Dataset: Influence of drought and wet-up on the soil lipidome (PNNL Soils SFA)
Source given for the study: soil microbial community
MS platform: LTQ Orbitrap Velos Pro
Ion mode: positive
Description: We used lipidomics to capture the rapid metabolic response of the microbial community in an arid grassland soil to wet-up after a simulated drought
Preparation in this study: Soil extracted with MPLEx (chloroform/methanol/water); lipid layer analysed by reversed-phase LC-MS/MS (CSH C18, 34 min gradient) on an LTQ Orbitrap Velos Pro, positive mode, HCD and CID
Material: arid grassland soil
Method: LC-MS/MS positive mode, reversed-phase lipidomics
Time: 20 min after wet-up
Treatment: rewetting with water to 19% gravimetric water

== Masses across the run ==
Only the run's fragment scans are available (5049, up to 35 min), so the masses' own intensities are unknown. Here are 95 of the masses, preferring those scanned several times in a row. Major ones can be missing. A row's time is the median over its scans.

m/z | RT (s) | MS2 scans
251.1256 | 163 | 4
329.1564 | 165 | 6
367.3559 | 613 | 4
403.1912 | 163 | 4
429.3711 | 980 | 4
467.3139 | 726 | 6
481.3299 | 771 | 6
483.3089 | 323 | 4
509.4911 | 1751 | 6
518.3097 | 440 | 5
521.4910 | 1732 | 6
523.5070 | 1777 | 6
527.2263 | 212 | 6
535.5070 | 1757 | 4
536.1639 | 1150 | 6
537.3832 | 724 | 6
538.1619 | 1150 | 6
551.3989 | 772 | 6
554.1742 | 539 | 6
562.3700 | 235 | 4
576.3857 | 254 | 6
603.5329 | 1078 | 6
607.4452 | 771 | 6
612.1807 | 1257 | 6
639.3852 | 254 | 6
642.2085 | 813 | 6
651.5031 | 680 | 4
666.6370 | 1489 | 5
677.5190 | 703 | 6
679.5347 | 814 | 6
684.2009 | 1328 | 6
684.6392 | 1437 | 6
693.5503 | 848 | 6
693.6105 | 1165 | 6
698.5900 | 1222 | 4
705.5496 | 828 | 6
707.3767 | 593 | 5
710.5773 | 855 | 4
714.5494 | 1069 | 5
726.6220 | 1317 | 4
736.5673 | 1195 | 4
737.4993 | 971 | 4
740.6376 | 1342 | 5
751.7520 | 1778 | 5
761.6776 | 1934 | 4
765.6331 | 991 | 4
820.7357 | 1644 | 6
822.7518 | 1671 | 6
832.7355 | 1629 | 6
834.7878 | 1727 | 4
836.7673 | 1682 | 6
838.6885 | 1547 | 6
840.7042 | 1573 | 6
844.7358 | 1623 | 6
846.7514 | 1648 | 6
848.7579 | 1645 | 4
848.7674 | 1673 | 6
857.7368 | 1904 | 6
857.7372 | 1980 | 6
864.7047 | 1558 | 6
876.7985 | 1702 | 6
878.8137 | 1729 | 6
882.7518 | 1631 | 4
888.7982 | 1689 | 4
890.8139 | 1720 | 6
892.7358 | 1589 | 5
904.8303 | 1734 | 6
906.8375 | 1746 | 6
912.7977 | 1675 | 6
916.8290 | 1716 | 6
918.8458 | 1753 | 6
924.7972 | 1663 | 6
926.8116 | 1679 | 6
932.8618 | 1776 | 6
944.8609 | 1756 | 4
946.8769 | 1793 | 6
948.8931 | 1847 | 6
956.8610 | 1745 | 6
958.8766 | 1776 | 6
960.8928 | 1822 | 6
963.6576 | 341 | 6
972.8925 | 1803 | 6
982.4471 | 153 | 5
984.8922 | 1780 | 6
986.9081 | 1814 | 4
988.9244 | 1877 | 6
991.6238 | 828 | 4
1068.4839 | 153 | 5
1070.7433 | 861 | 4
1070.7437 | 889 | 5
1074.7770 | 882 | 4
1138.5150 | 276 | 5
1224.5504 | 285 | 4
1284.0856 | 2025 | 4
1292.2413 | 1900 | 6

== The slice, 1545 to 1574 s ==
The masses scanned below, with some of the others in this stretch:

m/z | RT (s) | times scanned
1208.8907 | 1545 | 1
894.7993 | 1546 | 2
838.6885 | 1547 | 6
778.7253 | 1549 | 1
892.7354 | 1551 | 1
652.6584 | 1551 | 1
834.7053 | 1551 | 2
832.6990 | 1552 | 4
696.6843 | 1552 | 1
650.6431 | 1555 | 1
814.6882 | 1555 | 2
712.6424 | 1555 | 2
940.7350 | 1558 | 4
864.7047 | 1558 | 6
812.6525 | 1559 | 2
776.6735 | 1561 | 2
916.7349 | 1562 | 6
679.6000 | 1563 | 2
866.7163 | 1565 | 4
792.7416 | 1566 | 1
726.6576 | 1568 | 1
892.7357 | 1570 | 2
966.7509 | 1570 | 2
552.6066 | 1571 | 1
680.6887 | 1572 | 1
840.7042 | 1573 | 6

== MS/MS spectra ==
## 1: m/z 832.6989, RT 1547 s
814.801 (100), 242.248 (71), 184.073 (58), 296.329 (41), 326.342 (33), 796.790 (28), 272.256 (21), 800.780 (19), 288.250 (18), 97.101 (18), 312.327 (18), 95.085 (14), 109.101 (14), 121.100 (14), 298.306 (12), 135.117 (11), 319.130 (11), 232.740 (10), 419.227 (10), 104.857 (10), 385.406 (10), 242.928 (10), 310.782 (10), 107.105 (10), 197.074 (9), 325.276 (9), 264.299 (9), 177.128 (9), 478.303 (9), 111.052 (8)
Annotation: By mass alone: 109.101 C8H13+, 97.101 C7H13+, 95.085 C7H11+. Formula: undetermined. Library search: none.

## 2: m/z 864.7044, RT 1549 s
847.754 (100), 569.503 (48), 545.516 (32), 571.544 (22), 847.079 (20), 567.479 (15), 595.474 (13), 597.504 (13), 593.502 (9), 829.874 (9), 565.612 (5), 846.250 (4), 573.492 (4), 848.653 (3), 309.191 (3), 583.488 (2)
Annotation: Ion formula probably C55H94NO6+.

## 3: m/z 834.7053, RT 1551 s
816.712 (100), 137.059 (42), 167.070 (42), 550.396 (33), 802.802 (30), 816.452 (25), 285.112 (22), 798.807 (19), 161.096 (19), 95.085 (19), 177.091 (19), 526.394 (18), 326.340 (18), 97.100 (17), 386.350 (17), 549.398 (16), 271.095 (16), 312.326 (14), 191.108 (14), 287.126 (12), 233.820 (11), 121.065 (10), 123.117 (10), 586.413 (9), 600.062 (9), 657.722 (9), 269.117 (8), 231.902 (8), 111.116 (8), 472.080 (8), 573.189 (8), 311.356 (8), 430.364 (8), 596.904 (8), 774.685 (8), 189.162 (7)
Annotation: By mass alone: 167.070 C9H11O3+, 123.117 C9H15+, 121.065 C8H9O+, 111.116 C8H15+, 97.100 C7H13+, 95.085 C7H11+. Formula: undetermined. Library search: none.

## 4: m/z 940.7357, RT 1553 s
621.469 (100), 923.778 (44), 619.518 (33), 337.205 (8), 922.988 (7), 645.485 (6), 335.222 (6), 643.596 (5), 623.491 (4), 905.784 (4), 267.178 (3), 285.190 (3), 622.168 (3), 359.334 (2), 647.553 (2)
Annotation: Ion formula probably C61H98NO6+.

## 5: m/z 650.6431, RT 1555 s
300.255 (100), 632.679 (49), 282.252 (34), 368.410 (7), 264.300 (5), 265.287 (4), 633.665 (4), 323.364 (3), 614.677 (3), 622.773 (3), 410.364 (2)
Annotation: Ion formula C42H84NO3+; adduct and structure open. This scan alone may not settle the call.

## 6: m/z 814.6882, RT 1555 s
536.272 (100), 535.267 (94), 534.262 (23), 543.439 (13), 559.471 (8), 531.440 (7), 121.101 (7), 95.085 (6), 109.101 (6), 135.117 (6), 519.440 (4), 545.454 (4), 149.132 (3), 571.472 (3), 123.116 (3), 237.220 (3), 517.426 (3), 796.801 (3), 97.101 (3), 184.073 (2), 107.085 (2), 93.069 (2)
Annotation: Ion formula probably C51H92NO6+. Much of the strong signal is not assigned to this ion.

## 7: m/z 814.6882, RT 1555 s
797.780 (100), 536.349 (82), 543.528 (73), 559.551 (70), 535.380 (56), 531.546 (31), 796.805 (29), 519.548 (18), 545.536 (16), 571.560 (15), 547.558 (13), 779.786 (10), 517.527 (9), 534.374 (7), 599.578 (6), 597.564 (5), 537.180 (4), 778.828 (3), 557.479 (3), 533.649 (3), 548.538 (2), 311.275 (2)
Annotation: Ion formula probably C51H92NO6+. Much of the strong signal is not assigned to this ion.

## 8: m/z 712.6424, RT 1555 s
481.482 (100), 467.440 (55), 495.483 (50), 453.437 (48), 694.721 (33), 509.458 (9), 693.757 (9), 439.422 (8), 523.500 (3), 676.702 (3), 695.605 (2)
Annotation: Ion formula C43H86NO6+; adduct and structure open. This scan alone may not settle the call.

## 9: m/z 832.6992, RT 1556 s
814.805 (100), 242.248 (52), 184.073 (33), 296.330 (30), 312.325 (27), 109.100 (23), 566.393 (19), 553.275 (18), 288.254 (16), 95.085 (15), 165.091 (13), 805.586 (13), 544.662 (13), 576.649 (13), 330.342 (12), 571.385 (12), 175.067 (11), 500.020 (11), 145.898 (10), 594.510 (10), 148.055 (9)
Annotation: By mass alone: 109.100 C8H13+, 95.085 C7H11+. Formula: undetermined. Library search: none.

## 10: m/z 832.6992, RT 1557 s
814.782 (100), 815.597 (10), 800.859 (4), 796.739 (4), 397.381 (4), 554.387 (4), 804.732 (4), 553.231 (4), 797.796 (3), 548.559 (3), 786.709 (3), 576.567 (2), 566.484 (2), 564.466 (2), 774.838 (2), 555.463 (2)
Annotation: Ion formula probably C51H94NO7+. This ion alone may not settle the call.

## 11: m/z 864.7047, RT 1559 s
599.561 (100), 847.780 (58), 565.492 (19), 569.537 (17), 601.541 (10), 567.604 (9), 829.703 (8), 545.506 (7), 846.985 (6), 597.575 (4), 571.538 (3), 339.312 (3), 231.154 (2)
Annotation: Ion formula probably C55H94NO6+.
Fragment ions:
- 545.506 = C40H65+
- 567.604 = C38H79O2+
- 599.561 = C37H75O5+

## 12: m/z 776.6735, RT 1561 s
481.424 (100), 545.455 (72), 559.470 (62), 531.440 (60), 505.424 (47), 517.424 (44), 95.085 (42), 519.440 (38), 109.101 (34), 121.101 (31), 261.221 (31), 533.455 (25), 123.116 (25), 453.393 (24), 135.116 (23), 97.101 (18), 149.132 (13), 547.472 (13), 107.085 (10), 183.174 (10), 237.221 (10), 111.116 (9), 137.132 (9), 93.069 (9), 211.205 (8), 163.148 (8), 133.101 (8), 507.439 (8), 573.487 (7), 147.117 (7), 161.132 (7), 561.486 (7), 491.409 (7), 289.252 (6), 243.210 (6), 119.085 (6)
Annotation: Level 3: TG 45:3 | C48H86O6 | [M+NH4]+.
Fragment ions:
- 93.069 = C7H9+
- 95.085 = C7H11+
- 97.101 = C7H13+
- 107.085 = C8H11+
- 109.101 = C8H13+
- 111.116 = C8H15+
- 119.085 = C9H11+
- 121.101 = C9H13+
- 123.116 = C9H15+
- 133.101 = C10H13+
- 135.116 = C10H15+
- 137.132 = C10H17+
- 147.117 = C11H15+
- 149.132 = C11H17+
- 161.132 = C12H17+
- 163.148 = C12H19+
- 183.174 = C12H23O+
- 211.205 = C14H27O+
- 237.221 = C16H29O+
- 243.210 = C18H27+
- 261.221 = C18H29O+
- 289.252 = C20H33O+
- 453.393 = C28H53O4+
- 481.424 = C30H57O4+
- 491.409 = C31H55O4+
- 505.424 = C32H57O4+
- 507.439 = C32H59O4+
- 517.424 = C33H57O4+
- 519.440 = C33H59O4+
- 531.440 = C34H59O4+
- 533.455 = C34H61O4+
- 545.455 = C35H61O4+
- 547.472 = C35H63O4+
- 559.470 = C36H63O4+
- 561.486 = C36H65O4+
- 573.487 = C37H65O4+

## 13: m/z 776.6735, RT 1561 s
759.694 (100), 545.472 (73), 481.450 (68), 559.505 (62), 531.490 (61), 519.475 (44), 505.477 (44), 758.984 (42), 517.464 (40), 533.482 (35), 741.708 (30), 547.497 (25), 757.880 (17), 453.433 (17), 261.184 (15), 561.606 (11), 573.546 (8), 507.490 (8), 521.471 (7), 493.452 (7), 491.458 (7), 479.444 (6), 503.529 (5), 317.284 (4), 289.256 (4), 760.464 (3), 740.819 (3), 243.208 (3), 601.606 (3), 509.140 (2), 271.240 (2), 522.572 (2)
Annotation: Ion formula probably C48H90NO6+.

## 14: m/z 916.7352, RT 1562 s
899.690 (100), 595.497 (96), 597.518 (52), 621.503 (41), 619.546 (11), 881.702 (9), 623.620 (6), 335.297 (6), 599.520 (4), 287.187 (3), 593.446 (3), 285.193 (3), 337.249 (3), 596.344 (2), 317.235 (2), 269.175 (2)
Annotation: Ion formula probably C59H98NO6+. Much of the strong signal is not assigned to this ion.

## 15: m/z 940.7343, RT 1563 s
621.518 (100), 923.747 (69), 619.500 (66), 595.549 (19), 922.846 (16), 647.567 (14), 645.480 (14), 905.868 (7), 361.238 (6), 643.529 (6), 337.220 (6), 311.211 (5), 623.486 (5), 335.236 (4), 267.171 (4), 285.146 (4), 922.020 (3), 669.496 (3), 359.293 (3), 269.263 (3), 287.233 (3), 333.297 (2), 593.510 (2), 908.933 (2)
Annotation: Ion formula probably C61H98NO6+.

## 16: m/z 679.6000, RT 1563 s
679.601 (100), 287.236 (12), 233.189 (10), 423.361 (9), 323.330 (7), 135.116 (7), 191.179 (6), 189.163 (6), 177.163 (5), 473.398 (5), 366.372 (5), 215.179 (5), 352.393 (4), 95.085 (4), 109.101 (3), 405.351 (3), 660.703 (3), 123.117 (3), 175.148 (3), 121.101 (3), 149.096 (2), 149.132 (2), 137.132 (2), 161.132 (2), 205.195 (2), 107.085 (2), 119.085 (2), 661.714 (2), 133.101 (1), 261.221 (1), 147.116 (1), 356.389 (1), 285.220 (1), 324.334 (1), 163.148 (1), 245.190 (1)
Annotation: [M+H]+ of C46H78O3; a weak lead is CCCCCCCCCCCCCCCC(=O)OC1CCC2(C)C(CCC3(C)C2C(=O)C=C2C4C(C)C(C)CCC4(C)CCC23C)C1(C)C or something close to it.
Fragment ions:
- 95.085 = C7H11+
- 107.085 = C8H11+
- 109.101 = C8H13+
- 119.085 = C9H11+
- 121.101 = C9H13+
- 123.117 = C9H15+
- 133.101 = C10H13+
- 135.116 = C10H15+
- 137.132 = C10H17+
- 147.116 = C11H15+
- 149.096 = C10H13O+
- 149.132 = C11H17+
- 161.132 = C12H17+
- 163.148 = C12H19+
- 175.148 = C13H19+
- 177.163 = C13H21+
- 189.163 = C14H21+
- 191.179 = C14H23+
- 205.195 = C15H25+
- 215.179 = C16H23+
- 233.189 = C16H25O+
- 245.190 = C17H25O+
- 261.221 = C18H29O+
- 285.220 = C20H29O+
- 287.236 = C20H31O+
- 323.330 = C22H43O+
- 405.351 = C30H45+
- 423.361 = C30H47O+
- 473.398 = C31H53O3+
- 679.601 = precursor

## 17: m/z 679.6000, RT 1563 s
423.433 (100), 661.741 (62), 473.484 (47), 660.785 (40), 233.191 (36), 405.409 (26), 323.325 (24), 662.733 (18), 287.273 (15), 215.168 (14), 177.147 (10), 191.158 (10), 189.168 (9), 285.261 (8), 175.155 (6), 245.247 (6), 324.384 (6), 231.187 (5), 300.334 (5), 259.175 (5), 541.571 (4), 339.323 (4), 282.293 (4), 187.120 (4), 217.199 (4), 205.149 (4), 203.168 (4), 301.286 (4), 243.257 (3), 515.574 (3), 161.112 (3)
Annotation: Ion formula probably C46H79O3+. This scan alone may not settle the call.

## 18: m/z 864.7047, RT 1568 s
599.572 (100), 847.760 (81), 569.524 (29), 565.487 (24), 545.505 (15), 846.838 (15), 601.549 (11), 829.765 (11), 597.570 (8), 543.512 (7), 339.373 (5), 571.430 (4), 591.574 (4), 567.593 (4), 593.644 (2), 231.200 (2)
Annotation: Ion formula probably C55H94NO6+.

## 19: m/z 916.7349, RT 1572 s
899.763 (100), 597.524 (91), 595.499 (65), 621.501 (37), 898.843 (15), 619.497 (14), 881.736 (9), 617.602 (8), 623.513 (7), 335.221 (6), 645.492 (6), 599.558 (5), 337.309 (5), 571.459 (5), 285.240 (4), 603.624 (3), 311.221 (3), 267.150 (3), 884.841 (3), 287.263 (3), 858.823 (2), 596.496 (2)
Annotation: Ion formula probably C59H98NO6+.

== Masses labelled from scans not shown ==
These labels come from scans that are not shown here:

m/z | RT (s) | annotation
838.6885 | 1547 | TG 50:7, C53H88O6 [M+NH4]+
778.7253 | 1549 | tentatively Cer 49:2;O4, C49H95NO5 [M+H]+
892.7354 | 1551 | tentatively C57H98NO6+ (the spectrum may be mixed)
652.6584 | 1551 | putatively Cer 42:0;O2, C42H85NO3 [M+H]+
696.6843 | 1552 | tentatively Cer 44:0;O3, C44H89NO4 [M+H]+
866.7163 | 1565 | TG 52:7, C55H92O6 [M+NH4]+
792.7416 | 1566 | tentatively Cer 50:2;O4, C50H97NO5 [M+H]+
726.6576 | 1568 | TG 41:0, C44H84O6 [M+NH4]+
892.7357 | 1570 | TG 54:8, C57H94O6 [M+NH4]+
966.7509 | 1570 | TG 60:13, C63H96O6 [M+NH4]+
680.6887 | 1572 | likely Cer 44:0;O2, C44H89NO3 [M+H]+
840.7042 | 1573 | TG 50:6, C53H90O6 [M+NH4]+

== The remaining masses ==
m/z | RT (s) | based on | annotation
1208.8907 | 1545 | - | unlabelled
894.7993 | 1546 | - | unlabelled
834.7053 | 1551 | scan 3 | unlabelled
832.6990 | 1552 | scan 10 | tentatively C51H94NO7+
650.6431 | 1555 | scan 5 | probably C42H84NO3+
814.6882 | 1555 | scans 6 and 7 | tentatively C51H92NO6+ (the spectrum may be mixed)
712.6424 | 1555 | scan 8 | probably C43H86NO6+
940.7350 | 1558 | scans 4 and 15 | tentatively C61H98NO6+
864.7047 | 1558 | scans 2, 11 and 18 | tentatively C55H94NO6+
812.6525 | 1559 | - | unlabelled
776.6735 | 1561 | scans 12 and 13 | TG 45:3, C48H86O6 [M+NH4]+
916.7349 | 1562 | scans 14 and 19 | tentatively C59H98NO6+ (the spectrum may be mixed)
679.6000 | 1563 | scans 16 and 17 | tentatively CCCCCCCCCCCCCCCC(=O)OC1CCC2(C)C(CCC3(C)C2C(=O)C=C2C4C(C)C(C)CCC4(C)CCC23C)C1(C)C or an isomer, C46H78O3 [M+H]+
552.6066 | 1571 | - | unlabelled